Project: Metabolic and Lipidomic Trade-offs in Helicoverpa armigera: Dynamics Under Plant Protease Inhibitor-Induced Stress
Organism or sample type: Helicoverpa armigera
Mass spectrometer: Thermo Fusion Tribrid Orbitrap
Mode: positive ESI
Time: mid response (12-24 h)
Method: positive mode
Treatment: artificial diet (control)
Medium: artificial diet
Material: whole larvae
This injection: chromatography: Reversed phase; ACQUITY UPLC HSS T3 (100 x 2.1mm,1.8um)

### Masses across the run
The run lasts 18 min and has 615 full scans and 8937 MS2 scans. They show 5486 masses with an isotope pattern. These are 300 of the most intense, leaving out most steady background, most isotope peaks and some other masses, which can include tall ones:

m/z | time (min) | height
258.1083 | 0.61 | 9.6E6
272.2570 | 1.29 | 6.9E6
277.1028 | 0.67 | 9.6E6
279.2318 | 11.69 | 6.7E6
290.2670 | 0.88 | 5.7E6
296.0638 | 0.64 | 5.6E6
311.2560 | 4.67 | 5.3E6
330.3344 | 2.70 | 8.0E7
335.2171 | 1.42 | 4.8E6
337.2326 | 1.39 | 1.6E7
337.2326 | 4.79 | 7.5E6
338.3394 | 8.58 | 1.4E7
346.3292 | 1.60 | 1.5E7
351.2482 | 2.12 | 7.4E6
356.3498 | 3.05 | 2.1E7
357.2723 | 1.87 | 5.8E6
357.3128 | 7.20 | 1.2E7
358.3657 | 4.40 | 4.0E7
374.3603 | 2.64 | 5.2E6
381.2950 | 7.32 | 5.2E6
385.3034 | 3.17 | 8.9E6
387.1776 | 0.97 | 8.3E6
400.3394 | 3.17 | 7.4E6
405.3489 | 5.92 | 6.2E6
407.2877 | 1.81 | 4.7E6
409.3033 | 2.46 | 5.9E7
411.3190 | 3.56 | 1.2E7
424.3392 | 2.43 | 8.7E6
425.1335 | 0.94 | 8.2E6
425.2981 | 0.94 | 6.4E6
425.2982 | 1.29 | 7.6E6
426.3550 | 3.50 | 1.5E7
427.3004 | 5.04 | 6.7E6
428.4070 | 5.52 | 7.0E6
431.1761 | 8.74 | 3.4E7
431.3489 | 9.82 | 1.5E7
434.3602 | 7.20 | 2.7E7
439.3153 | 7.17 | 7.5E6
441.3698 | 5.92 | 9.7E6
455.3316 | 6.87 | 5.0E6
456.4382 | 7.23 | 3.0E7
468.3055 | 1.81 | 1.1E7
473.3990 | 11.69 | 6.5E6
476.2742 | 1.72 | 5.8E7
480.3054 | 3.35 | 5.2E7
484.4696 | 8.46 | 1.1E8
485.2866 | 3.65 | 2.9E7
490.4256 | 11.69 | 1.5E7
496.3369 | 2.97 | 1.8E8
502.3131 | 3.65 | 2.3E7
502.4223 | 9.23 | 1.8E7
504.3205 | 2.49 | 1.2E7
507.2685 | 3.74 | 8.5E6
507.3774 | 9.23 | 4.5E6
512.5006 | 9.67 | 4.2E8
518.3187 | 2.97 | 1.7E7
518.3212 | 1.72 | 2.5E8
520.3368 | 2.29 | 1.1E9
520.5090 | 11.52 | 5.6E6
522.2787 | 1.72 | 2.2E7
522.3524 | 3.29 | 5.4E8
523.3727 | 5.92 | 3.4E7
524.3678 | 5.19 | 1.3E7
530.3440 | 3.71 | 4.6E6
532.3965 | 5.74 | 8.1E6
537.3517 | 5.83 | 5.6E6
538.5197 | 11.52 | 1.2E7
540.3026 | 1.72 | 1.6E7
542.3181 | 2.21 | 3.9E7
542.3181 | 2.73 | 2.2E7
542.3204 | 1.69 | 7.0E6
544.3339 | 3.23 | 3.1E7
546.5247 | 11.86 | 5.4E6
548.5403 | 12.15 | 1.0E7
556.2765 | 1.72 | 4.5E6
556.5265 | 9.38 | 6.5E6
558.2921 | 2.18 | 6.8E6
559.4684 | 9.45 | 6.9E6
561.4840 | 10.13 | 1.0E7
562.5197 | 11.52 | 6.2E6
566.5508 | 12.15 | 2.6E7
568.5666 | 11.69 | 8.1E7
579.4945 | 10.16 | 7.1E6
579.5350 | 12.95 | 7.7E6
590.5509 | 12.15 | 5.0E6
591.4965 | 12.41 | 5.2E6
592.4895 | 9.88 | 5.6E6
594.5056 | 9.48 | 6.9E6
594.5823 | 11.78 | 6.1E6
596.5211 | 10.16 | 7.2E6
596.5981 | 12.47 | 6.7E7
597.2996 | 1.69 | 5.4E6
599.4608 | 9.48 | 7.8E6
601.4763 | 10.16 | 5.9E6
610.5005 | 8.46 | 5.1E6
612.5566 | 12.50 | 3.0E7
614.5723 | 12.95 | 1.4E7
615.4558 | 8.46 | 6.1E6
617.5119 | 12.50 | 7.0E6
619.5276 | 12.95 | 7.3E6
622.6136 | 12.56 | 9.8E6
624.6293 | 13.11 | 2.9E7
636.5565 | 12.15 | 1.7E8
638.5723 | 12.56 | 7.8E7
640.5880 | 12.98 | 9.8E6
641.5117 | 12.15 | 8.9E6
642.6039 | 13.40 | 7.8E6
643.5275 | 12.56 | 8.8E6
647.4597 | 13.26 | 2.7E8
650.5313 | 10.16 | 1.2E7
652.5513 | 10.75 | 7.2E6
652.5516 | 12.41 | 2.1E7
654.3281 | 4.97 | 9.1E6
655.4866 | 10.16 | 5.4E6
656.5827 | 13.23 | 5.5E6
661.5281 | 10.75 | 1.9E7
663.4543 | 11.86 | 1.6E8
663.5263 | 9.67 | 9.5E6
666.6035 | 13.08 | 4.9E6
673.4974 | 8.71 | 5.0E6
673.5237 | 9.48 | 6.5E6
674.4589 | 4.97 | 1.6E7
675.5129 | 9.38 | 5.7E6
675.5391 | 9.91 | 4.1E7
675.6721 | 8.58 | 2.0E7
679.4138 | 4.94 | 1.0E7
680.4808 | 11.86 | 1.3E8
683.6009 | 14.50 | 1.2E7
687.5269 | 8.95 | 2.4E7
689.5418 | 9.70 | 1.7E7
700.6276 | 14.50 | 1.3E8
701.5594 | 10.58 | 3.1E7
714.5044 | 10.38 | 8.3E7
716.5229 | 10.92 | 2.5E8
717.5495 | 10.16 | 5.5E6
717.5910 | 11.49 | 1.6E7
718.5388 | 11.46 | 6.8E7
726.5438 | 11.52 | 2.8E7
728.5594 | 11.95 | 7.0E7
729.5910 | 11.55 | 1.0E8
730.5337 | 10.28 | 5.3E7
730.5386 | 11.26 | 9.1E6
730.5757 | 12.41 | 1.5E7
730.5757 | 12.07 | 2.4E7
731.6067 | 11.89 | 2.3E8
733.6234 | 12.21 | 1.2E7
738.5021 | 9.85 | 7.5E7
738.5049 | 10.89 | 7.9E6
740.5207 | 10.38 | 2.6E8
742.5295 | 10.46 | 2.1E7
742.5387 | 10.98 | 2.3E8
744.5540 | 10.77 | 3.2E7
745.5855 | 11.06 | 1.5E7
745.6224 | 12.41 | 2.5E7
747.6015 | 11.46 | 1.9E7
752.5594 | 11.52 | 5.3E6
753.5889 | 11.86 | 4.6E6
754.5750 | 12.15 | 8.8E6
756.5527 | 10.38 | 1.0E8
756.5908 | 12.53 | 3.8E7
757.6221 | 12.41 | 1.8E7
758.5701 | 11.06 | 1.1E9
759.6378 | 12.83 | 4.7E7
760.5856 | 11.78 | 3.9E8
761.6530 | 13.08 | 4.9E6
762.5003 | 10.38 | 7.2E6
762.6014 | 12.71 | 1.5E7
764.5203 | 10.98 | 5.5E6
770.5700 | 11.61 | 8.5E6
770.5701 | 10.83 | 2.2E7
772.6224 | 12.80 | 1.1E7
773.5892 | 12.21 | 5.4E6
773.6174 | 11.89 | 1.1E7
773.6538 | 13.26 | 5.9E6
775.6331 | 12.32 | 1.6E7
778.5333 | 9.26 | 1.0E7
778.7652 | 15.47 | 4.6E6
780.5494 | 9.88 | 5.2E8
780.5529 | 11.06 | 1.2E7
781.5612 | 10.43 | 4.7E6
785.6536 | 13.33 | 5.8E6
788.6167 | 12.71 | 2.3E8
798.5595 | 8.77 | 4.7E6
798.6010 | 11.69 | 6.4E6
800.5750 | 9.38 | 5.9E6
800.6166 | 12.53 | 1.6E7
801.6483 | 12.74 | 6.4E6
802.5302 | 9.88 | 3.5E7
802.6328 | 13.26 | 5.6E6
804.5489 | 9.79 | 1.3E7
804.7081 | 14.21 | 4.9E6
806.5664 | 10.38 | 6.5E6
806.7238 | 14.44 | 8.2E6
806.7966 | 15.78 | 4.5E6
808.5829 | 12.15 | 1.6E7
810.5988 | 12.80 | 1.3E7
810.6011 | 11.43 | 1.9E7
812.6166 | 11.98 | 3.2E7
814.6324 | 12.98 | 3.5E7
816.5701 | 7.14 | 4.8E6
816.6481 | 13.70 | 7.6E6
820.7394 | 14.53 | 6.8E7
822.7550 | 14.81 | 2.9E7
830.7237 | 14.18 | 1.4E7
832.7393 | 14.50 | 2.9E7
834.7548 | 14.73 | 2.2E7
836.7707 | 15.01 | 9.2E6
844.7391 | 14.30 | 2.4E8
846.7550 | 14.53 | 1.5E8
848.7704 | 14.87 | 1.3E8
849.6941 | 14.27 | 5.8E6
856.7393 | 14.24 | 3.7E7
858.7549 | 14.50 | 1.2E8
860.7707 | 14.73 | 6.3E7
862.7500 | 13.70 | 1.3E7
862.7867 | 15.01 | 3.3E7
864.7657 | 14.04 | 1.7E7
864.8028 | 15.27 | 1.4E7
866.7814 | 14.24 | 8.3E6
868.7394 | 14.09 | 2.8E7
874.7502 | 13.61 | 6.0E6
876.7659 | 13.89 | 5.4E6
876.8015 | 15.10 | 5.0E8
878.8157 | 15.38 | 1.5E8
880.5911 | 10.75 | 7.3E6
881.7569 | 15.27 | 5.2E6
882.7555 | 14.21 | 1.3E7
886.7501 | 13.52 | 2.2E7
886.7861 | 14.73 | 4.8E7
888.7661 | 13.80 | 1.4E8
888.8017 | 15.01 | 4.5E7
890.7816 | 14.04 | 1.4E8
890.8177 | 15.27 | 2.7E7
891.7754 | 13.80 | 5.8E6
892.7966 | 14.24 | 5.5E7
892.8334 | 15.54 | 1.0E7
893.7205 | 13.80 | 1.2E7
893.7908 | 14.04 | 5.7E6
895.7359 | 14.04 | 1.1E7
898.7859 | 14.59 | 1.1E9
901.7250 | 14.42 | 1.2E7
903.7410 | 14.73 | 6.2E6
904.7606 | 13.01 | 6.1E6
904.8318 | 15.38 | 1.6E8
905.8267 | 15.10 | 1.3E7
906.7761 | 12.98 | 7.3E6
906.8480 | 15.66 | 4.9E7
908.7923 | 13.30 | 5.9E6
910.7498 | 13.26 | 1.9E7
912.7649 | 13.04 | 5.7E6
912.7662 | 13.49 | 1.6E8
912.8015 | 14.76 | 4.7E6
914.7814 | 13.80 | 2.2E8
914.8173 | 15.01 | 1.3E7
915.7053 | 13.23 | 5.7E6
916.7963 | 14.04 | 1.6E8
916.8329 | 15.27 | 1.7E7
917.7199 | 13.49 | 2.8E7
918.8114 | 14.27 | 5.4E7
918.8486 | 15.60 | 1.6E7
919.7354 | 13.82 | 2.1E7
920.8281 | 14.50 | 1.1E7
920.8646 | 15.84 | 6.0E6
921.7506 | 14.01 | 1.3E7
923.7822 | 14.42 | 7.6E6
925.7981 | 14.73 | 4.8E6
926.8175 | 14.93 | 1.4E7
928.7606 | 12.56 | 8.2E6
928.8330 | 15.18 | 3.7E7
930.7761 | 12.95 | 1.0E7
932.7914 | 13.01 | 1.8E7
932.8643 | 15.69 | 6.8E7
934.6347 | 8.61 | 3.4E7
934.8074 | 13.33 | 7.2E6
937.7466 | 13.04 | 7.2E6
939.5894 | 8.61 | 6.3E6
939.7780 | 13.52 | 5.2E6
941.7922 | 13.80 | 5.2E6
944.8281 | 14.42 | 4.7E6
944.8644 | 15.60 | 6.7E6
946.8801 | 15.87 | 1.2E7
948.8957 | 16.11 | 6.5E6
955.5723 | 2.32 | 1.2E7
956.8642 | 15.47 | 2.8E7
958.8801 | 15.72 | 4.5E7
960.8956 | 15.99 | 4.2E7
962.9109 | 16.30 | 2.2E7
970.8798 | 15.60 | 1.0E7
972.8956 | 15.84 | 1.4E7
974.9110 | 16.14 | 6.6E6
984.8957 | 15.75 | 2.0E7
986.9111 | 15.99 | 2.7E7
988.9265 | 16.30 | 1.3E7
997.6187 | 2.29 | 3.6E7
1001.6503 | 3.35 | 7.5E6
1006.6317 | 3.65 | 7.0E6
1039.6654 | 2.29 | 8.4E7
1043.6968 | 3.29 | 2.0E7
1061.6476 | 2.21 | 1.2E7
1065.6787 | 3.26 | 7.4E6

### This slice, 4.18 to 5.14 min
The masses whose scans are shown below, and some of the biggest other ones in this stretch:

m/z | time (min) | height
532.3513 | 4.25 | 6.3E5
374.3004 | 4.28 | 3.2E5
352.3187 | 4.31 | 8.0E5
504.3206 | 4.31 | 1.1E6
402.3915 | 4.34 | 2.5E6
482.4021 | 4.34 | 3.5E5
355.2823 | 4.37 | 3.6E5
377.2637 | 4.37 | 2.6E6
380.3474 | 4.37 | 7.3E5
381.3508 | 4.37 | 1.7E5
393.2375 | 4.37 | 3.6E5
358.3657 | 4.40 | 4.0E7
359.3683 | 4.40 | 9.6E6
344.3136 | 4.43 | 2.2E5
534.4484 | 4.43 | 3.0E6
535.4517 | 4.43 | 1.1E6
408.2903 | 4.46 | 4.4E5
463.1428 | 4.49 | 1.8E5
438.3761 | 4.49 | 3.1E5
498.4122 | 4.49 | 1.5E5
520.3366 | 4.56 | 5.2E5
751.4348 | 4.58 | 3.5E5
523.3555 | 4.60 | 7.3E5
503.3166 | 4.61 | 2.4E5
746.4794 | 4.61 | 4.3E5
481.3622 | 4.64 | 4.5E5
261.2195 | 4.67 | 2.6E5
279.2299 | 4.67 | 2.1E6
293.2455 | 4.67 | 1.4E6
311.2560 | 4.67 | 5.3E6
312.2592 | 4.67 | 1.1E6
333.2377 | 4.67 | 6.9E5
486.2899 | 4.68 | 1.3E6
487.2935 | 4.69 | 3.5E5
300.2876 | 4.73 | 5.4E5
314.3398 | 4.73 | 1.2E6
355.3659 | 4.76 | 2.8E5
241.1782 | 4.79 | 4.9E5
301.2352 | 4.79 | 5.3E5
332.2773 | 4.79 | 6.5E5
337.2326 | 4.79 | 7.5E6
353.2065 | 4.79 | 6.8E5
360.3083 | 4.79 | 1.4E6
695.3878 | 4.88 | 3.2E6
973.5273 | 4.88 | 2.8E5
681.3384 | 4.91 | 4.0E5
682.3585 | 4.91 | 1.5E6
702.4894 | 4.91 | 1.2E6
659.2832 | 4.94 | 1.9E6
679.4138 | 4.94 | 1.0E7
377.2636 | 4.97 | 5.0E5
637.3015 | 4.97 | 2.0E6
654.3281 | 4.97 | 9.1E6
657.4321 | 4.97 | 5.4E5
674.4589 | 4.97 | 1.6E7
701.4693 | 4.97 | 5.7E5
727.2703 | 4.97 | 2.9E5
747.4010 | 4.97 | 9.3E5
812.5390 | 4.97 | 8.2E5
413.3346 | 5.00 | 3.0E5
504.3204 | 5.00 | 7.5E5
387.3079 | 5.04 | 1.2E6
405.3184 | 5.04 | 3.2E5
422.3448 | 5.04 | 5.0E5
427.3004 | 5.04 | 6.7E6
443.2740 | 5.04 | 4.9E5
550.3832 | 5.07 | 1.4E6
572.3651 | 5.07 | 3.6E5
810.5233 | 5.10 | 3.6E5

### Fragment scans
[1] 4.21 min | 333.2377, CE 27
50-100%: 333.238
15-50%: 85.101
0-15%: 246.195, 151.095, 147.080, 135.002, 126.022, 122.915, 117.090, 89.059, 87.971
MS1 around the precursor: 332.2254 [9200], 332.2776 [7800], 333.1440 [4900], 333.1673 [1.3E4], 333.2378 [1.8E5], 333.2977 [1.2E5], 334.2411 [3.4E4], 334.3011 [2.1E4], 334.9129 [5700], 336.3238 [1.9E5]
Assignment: Ion formula probably C19H34NaO3+. Another ion of the same compound would help confirm this.
Peak formulas, by exact mass: 85.101 = C6H13+ | 117.090 = C6H13O2+ | 147.080 = C10H11O+ | 333.238 = C19H34NaO3+ precursor

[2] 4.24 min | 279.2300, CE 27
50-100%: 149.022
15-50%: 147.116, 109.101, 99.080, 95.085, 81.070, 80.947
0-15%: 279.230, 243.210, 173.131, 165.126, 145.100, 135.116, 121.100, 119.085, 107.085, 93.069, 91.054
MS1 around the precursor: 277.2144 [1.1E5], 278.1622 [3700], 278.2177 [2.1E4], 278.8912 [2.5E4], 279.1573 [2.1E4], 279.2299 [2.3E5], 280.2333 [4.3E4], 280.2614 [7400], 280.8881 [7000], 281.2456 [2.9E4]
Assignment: Composition C18H31O2+; not identified further. Likely class: Fatty Acyls.
Peak formulas, by exact mass: 81.070 = C6H9+ | 91.054 = C7H7+ | 93.069 = C7H9+ | 95.085 = C7H11+ | 99.080 = C6H11O+ | 107.085 = C8H11+ | 109.101 = C8H13+ | 119.085 = C9H11+ | 121.100 = C9H13+ | 135.116 = C10H15+ | 145.100 = C11H13+ | 147.116 = C11H15+ | 165.126 = C11H17O+ | 243.210 = C18H27+ | 279.230 = C18H31O2+ precursor

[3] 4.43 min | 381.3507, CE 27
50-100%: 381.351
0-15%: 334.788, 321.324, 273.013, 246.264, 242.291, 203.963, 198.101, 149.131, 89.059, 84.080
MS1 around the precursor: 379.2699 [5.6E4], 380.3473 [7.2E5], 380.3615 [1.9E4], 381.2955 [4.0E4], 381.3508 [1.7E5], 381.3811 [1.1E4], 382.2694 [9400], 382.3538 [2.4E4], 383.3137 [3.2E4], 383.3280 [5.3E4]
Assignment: Low-mass fragments fit 149.131 C11H17+, 89.059 C4H9O2+, 84.080 C5H10N+. Commonly read as 84.080 (lysine or pipecolate immonium), though other structures fit.

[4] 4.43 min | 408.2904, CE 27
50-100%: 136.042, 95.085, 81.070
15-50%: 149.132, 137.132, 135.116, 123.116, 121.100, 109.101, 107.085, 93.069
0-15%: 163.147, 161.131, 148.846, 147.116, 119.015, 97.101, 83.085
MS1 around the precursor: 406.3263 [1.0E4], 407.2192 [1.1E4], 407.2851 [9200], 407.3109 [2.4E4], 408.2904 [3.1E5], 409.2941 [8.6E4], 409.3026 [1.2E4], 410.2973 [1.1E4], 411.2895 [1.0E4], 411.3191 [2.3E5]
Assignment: Likely formula C24H41NO2S ([M+H]+, ion C24H42NO2S+). Likely class: Prenol lipids.
Peak formulas, by exact mass: 81.070 = C6H9+ | 83.085 = C6H11+ | 93.069 = C7H9+ | 95.085 = C7H11+ | 97.101 = C7H13+ | 107.085 = C8H11+ | 109.101 = C8H13+ | 119.015 = C4H7O2S+ | 121.100 = C9H13+ | 123.116 = C9H15+ | 135.116 = C10H15+ | 136.042 = C4H10NO2S+ | 137.132 = C10H17+ | 147.116 = C11H15+ | 149.132 = C11H17+ | 161.131 = C12H17+ | 163.147 = C12H19+
Structure candidates for C24H41NO2S [M+H]+, most likely first: COC(=O)C(N)CSCC=C(C)CCC=C(C)CCC=C(C)CCC=C(C)C, p=37% | COC(=O)C(CS)NCC=C(C)CCC=C(C)CCC=C(C)CCC=C(C)C, p=4% | COC(=O)C(N)CSC(C=C(C)CCC=C(C)C)CC=C(C)CCC=C(C)C, p=3% | other, p=56%

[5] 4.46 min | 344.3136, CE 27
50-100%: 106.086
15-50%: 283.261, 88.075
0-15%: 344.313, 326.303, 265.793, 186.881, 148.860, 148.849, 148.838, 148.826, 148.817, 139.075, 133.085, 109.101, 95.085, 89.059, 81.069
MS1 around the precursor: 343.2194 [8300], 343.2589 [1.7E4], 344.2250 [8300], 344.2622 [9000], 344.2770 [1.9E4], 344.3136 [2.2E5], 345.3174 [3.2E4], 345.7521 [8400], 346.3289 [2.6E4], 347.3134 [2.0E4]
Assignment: Likely formula C20H41NO3 ([M+H]+, ion C20H42NO3+).
Peak formulas, by exact mass: 88.075 = C4H10NO+ | 106.086 = C4H12NO2+ | 283.261 = C18H35O2+ | 326.303 = C20H40NO2+ | 344.313 = C20H42NO3+ precursor
Structure candidates for C20H41NO3 [M+H]+, most likely first: N,N-bis(2-hydroxyethyl)hexadecanamide, CCCCCCCCCCCCCCCC(=O)N(CCO)CCO, p=47% | other, p=53%

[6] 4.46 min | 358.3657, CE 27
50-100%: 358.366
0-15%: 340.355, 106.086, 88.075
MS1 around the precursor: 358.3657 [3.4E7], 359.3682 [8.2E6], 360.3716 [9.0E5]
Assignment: Composition C22H48NO2+; not identified further.
Peak formulas, by exact mass: 340.355 = C22H46NO+ | 358.366 = C22H48NO2+ precursor

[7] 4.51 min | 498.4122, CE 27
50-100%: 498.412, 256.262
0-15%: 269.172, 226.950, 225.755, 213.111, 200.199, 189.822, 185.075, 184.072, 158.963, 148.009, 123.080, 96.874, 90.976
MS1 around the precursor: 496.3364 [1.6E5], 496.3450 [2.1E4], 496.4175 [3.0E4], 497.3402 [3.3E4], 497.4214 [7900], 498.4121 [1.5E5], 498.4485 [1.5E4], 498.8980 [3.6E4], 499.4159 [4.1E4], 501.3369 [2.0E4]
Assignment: Candidate ion formulas, none certain: C29H56NO5+ 0.19.

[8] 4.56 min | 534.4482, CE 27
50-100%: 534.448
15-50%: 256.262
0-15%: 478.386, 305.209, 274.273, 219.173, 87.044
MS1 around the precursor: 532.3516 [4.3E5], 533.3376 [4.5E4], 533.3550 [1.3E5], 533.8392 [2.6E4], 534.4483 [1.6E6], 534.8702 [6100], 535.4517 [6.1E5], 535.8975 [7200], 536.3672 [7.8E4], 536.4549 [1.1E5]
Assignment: Ion formula probably C33H60NO4+. Likely class: Fatty Acyls.
Peak formulas, by exact mass: 219.173 = C15H23O+ | 256.262 = C16H34NO+ | 305.209 = C19H29O3+ | 534.448 = C33H60NO4+ precursor
Structure candidates for C33H59NO4 [M+H]+, most likely first: CCCCCCCCCCCCN(CCO)CCOC(=O)CCc1cc(C(C)(C)C)c(O)c(C(C)(C)C)c1 (in silico), p=10% | other, p=90%

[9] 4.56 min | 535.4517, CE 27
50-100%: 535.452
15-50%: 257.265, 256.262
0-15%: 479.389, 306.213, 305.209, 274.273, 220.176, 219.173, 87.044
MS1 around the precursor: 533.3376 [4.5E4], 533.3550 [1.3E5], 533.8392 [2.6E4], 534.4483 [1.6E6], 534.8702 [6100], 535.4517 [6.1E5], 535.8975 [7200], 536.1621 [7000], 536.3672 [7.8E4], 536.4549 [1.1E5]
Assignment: Ion formula probably C33H60NO4+. The selected precursor is its M+1 isotope peak.

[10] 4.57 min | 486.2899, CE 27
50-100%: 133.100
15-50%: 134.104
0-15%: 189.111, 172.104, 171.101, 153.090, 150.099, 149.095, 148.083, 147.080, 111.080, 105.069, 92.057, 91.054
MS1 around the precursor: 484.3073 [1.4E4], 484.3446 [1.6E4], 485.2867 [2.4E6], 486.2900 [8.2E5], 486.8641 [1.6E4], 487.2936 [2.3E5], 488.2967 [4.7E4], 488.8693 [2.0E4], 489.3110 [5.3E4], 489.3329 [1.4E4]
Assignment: [M+H]+ of C29H40O6; best candidate, uncertain: CCCc1ccc(C2OC(C(O)CO)C3OC(c4ccc(CCC)cc4)OC(CCC)C3O2)cc1. The selected precursor is its M+1 isotope peak.

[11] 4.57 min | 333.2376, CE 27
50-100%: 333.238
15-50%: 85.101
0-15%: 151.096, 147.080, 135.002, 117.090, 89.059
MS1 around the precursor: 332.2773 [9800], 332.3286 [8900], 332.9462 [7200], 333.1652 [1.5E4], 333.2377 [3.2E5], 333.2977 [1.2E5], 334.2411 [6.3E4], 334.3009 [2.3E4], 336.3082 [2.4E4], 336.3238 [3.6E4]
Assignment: Ion formula probably C19H34NaO3+. Another ion of the same compound would help confirm this.
Peak formulas, by exact mass: 85.101 = C6H13+ | 117.090 = C6H13O2+ | 147.080 = C10H11O+ | 333.238 = C19H34NaO3+ precursor

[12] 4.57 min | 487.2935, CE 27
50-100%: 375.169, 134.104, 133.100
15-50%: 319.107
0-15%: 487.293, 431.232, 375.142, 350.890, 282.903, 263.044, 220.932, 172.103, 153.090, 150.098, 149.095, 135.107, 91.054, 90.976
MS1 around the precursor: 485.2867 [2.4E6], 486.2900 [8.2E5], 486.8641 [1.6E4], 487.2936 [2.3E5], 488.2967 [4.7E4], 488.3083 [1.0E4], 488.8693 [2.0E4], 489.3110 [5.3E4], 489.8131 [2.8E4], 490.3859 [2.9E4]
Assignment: Low-mass fragments fit 133.100 C10H13+, 91.054 C7H7+.

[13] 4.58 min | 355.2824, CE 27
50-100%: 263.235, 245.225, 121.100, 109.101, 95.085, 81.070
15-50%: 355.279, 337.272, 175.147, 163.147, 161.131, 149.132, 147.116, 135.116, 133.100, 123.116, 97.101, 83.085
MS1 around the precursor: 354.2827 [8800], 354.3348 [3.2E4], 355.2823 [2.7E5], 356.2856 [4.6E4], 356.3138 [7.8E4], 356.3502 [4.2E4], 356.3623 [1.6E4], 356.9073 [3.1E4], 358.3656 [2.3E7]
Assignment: Likely formula C21H38O4 ([M+H]+, ion C21H39O4+).
Peak formulas, by exact mass: 81.070 = C6H9+ | 83.085 = C6H11+ | 95.085 = C7H11+ | 97.101 = C7H13+ | 109.101 = C8H13+ | 121.100 = C9H13+ | 123.116 = C9H15+ | 133.100 = C10H13+ | 135.116 = C10H15+ | 147.116 = C11H15+ | 149.132 = C11H17+ | 161.131 = C12H17+ | 163.147 = C12H19+ | 175.147 = C13H19+ | 245.225 = C18H29+ | 263.235 = C18H31O+ | 337.272 = C21H37O3+ | 355.279 = C21H39O4+ precursor

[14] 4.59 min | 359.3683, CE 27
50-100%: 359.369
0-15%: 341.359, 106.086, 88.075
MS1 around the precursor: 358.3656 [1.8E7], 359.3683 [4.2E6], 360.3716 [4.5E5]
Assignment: Ion formula probably C22H48NO2+. The selected precursor is its M+1 isotope peak.

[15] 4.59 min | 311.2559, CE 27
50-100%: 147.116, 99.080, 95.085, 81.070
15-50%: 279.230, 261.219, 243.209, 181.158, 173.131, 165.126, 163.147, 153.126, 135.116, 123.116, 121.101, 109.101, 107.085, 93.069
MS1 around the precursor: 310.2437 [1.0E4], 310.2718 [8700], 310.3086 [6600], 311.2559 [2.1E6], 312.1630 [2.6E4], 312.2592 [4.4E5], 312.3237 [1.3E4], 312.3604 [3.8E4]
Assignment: Tentatively the lipid FA 18:2;O methyl ester (C19H34O3, [M+H]+).
Peak formulas, by exact mass: 81.070 = C6H9+ | 93.069 = C7H9+ | 95.085 = C7H11+ | 99.080 = C6H11O+ | 107.085 = C8H11+ | 109.101 = C8H13+ | 121.101 = C9H13+ | 123.116 = C9H15+ | 135.116 = C10H15+ | 147.116 = C11H15+ | 153.126 = C10H17O+ | 163.147 = C12H19+ | 165.126 = C11H17O+ | 181.158 = C12H21O+ | 243.209 = C18H27+ | 261.219 = C18H29O+ | 279.230 = C18H31O2+

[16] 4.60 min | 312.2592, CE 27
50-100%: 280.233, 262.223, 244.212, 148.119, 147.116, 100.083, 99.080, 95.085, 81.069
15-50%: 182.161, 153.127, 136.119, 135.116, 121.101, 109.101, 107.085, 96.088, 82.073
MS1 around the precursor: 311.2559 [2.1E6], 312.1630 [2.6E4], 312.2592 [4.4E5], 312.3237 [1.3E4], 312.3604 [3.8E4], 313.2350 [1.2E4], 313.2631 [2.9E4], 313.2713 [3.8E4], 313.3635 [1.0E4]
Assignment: Ion formula probably C19H35O3+. The selected precursor is its M+1 isotope peak.

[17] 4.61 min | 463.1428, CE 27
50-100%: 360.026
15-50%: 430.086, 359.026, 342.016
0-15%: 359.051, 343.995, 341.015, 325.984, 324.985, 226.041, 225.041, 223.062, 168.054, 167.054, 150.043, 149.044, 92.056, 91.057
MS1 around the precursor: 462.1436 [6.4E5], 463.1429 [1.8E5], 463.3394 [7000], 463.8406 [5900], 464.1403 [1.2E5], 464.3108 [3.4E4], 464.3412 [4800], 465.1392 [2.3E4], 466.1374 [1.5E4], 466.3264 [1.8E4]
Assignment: Reads as siloxane background ion. A better scan would help confirm this.

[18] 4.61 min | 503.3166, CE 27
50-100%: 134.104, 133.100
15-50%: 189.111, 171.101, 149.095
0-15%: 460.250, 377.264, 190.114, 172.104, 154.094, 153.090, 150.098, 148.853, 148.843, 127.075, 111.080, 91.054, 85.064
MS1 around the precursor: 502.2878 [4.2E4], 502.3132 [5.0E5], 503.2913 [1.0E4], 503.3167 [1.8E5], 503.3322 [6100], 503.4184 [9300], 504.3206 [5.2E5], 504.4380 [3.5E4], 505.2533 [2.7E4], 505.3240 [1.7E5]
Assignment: [M+NH4]+ of C29H40O6, probably CCCc1ccc(C2OC(C(O)CO)C3OC(c4ccc(CCC)cc4)OC(CCC)C3O2)cc1. The selected precursor is its M+1 isotope peak.

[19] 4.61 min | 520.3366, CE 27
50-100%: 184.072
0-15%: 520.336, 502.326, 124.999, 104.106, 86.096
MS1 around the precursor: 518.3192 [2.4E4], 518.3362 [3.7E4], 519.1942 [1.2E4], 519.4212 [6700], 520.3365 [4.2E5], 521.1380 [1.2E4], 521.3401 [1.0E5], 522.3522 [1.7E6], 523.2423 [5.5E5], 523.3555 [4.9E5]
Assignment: Tentatively the lipid LPC 18:2 (C26H50NO7P, [M+H]+).
Peak formulas, by exact mass: 104.106 = C5H14NO+ | 184.072 = C5H15NO4P+ | 520.336 = C26H51NO7P+ precursor

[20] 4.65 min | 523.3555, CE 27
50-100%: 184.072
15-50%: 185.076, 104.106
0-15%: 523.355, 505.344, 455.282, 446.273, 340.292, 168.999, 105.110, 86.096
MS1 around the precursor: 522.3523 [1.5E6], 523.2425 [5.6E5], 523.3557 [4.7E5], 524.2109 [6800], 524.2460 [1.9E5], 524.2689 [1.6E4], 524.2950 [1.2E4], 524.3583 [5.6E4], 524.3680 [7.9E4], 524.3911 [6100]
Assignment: Ion formula probably C26H53NO7P+. Likely class: Glycerophospholipids. The selected precursor is its M+1 isotope peak. The spectrum may be mixed.

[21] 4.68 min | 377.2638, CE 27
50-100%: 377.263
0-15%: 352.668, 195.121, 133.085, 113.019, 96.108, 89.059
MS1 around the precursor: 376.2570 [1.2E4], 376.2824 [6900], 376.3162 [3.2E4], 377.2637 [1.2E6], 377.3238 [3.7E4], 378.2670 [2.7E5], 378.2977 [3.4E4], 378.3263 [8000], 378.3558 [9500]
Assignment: Comes out with scan 13, and the two masses fit one molecule, C21H38O4, as [M+H]+ there and [M+Na]+ here. Likely the lipid MG 18:2 (C21H38O4, [M+Na]+). Another ion of the same compound would help confirm this.

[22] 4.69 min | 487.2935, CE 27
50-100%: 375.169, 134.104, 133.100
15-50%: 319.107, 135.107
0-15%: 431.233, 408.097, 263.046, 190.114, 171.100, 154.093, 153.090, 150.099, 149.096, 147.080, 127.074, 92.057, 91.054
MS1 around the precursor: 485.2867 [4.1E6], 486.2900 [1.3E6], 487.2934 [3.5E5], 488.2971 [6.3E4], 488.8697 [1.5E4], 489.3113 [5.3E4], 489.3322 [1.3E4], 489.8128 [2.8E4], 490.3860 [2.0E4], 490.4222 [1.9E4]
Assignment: Low-mass fragments fit 133.100 C10H13+, 91.054 C7H7+.

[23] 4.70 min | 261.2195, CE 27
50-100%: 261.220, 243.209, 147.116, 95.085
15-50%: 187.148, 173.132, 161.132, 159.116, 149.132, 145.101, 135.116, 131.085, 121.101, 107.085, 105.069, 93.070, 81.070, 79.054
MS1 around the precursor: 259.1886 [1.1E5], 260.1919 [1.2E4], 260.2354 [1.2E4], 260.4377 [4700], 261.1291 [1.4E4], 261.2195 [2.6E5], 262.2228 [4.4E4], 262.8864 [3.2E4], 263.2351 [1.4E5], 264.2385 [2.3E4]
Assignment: Appears at about the same time as scan 15, whose fragments include this mass, so it may be a piece formed before the scan. From this scan alone: Composition C18H29O+; not identified further.
Peak formulas, by exact mass: 79.054 = C6H7+ | 81.070 = C6H9+ | 93.070 = C7H9+ | 95.085 = C7H11+ | 105.069 = C8H9+ | 107.085 = C8H11+ | 121.101 = C9H13+ | 131.085 = C10H11+ | 135.116 = C10H15+ | 145.101 = C11H13+ | 147.116 = C11H15+ | 149.132 = C11H17+ | 159.116 = C12H15+ | 161.132 = C12H17+ | 173.132 = C13H17+ | 187.148 = C14H19+ | 243.209 = C18H27+ | 261.220 = C18H29O+ precursor

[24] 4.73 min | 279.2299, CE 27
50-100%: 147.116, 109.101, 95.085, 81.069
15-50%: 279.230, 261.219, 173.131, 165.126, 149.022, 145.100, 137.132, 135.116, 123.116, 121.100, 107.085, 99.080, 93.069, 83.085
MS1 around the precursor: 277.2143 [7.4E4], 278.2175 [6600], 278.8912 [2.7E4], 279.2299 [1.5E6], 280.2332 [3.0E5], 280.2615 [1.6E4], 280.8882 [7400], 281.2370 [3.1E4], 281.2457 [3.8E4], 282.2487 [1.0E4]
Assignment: Composition C18H31O2+; not identified further.
Peak formulas, by exact mass: 81.069 = C6H9+ | 83.085 = C6H11+ | 93.069 = C7H9+ | 95.085 = C7H11+ | 99.080 = C6H11O+ | 107.085 = C8H11+ | 109.101 = C8H13+ | 121.100 = C9H13+ | 123.116 = C9H15+ | 135.116 = C10H15+ | 137.132 = C10H17+ | 145.100 = C11H13+ | 147.116 = C11H15+ | 165.126 = C11H17O+ | 261.219 = C18H29O+ | 279.230 = C18H31O2+ precursor

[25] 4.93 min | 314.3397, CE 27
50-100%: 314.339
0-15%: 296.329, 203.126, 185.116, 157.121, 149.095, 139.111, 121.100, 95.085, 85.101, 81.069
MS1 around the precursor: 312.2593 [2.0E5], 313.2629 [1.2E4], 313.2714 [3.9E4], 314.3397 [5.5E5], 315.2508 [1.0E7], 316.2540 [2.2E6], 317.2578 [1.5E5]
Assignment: Likely formula C20H43NO ([M+H]+, ion C20H44NO+).

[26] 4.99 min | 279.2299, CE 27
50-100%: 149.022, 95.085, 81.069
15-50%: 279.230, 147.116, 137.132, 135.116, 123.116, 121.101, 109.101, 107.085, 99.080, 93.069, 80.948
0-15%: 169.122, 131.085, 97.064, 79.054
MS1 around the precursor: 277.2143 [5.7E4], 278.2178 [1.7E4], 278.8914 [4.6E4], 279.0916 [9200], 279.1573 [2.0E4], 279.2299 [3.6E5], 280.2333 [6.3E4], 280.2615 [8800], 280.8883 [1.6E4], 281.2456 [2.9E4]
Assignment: Composition C18H31O2+; not identified further. Likely class: Fatty Acyls.
Peak formulas, by exact mass: 79.054 = C6H7+ | 81.069 = C6H9+ | 93.069 = C7H9+ | 95.085 = C7H11+ | 97.064 = C6H9O+ | 99.080 = C6H11O+ | 107.085 = C8H11+ | 109.101 = C8H13+ | 121.101 = C9H13+ | 123.116 = C9H15+ | 131.085 = C10H11+ | 135.116 = C10H15+ | 137.132 = C10H17+ | 147.116 = C11H15+ | 169.122 = C10H17O2+ | 279.230 = C18H31O2+ precursor

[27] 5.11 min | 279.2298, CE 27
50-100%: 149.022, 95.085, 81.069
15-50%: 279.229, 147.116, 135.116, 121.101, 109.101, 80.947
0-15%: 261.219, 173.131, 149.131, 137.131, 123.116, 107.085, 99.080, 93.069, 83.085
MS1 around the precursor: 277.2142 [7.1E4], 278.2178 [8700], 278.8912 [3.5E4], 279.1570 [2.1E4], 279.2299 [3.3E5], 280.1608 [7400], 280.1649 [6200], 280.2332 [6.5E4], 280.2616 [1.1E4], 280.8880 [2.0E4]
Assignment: Composition C18H31O2+; not identified further. Likely class: Fatty Acyls.
Peak formulas, by exact mass: 81.069 = C6H9+ | 83.085 = C6H11+ | 93.069 = C7H9+ | 95.085 = C7H11+ | 99.080 = C6H11O+ | 107.085 = C8H11+ | 109.101 = C8H13+ | 121.101 = C9H13+ | 123.116 = C9H15+ | 135.116 = C10H15+ | 137.131 = C10H17+ | 147.116 = C11H15+ | 149.131 = C11H17+ | 261.219 = C18H29O+ | 279.229 = C18H31O2+ precursor

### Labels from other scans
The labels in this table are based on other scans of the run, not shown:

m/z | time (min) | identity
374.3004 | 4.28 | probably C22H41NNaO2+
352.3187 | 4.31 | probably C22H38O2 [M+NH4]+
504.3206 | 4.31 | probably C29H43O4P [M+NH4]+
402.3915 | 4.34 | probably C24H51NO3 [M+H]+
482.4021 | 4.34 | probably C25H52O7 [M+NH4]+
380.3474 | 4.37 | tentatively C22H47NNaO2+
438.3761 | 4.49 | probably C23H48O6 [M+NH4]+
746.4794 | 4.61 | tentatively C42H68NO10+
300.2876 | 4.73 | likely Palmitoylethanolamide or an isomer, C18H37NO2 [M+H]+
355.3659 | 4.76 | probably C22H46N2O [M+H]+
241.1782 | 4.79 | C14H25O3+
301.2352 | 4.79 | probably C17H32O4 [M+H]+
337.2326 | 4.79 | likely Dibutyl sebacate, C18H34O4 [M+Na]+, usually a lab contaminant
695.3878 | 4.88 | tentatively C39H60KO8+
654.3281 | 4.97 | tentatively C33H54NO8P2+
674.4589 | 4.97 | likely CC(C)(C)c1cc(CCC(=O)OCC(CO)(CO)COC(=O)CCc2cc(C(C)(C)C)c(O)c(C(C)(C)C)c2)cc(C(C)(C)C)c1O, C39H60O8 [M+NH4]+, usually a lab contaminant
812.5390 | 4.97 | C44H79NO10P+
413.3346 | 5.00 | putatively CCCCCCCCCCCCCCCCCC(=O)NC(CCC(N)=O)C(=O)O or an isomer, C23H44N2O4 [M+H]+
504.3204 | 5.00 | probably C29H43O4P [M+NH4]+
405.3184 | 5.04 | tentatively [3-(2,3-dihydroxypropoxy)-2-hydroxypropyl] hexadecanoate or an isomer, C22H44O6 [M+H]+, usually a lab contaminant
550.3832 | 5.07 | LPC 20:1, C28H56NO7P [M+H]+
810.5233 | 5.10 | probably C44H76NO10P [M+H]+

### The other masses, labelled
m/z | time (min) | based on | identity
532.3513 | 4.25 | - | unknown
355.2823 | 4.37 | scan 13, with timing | probably [M+H]+ of the molecule that gives 377.2637 (likely MG 18:2)
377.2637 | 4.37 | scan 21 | likely MG 18:2, C21H38O4 [M+Na]+
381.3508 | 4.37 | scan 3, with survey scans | probably an isotope peak of 380.3474
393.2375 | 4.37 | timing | probably [M+K]+ of the molecule that gives 377.2637 (likely MG 18:2)
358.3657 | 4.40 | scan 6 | C22H48NO2+
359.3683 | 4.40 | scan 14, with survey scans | probably an isotope peak of 358.3657
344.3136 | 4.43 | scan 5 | probably C20H41NO3 [M+H]+
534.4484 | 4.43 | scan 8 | tentatively C33H60NO4+
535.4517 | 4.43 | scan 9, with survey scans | probably an isotope peak of 534.4484
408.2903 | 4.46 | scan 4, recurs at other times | probably C24H41NO2S [M+H]+ (perhaps background, or a peak's tail)
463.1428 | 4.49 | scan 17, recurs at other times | probably a siloxane background ion (perhaps background, or a peak's tail)
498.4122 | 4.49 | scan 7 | unknown
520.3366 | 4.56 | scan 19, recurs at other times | tentatively LPC 18:2, C26H50NO7P [M+H]+ (perhaps background, or a peak's tail)
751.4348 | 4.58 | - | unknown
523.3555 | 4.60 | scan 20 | perhaps an isotope peak of C26H53NO7P+
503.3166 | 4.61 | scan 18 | perhaps an isotope peak of C29H44NO6+
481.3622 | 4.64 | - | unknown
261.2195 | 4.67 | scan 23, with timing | C18H29O+, probably an in-source fragment of the molecule that gives 311.2560 (tentatively FA 18:2;O methyl ester)
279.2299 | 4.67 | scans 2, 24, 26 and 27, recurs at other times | C18H31O2+ (perhaps background, or a peak's tail)
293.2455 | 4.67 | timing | probably [M+H-H2O]+ of the molecule that gives 311.2560 (tentatively FA 18:2;O methyl ester)
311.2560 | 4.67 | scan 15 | tentatively FA 18:2;O methyl ester, C19H34O3 [M+H]+
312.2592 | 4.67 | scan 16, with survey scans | probably an isotope peak of 311.2560
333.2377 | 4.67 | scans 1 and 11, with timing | probably [M+Na]+ of the molecule that gives 311.2560 (tentatively FA 18:2;O methyl ester)
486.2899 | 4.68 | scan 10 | perhaps an isotope peak of C29H41O6+
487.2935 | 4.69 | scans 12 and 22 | unknown
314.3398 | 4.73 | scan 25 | probably C20H43NO [M+H]+
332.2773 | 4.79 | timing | probably [M+NH4]+ of the molecule that gives 337.2326 (likely Dibutyl sebacate), usually a lab contaminant
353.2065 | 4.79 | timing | probably [M+K]+ of the molecule that gives 337.2326 (likely Dibutyl sebacate), usually a lab contaminant
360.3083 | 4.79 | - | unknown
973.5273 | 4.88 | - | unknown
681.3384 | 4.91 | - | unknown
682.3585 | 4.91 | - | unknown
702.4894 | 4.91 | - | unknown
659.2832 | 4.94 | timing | probably [M+Na]+ of the molecule that gives 654.3281 (tentatively C33H50O8P2)
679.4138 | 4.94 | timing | probably [M+Na]+ of the molecule that gives 674.4589 (C39H60O8), usually a lab contaminant
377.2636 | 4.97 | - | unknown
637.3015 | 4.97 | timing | probably [M+H]+ of the molecule that gives 654.3281 (tentatively C33H50O8P2)
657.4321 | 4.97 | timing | probably [M+H]+ of the molecule that gives 674.4589 (C39H60O8), usually a lab contaminant
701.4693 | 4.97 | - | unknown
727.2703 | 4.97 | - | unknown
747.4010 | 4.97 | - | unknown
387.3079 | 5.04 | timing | probably [M+H-H2O]+ of the molecule that gives 405.3184 (C22H44O6), usually a lab contaminant
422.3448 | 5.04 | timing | probably [M+NH4]+ of the molecule that gives 405.3184 (C22H44O6), usually a lab contaminant
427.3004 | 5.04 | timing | probably [M+Na]+ of the molecule that gives 405.3184 (C22H44O6), usually a lab contaminant
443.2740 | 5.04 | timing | probably [M+K]+ of the molecule that gives 405.3184 (C22H44O6), usually a lab contaminant
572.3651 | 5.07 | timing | probably [M+Na]+ of the molecule that gives 550.3832 (LPC 20:1)

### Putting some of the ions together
- At 4.37 min, 3 masses probably come from one molecule, likely MG 18:2 (C21H38O4): 377.2637 [M+Na]+, 355.2823 [M+H]+ and 393.2375 [M+K]+.
- At 4.67 min, 4 masses probably come from one molecule, tentatively FA 18:2;O methyl ester (C19H34O3): 311.2560 [M+H]+, 333.2377 [M+Na]+, 293.2455 [M+H-H2O]+ and 261.2195 fragment.
- At 4.79 min, 3 masses probably come from one molecule, likely Dibutyl sebacate (C18H34O4), usually a lab contaminant: 337.2326 [M+Na]+, 332.2773 [M+NH4]+ and 353.2065 [M+K]+.
- At 4.97 min, 3 masses probably come from one molecule, likely CC(C)(C)c1cc(CCC(=O)OCC(CO)(CO)COC(=O)CCc2cc(C(C)(C)C)c(O)c(C(C)(C)C)c2)cc(C(C)(C)C)c1O (C39H60O8), usually a lab contaminant: 674.4589 [M+NH4]+, 657.4321 [M+H]+ and 679.4138 [M+Na]+.
- At 4.97 min, 3 masses probably come from one molecule, C33H50O8P2: 654.3281 [M+NH4]+, 637.3015 [M+H]+ and 659.2832 [M+Na]+.
- At 5.04 min, 5 masses probably come from one molecule, tentatively [3-(2,3-dihydroxypropoxy)-2-hydroxypropyl] hexadecanoate or an isomer (C22H44O6), usually a lab contaminant: 405.3184 [M+H]+, 427.3004 [M+Na]+, 422.3448 [M+NH4]+, 443.2740 [M+K]+ and 387.3079 [M+H-H2O]+.
- At 5.07 min, 2 masses probably come from one molecule, LPC 20:1 (C28H56NO7P): 550.3832 [M+H]+ and 572.3651 [M+Na]+.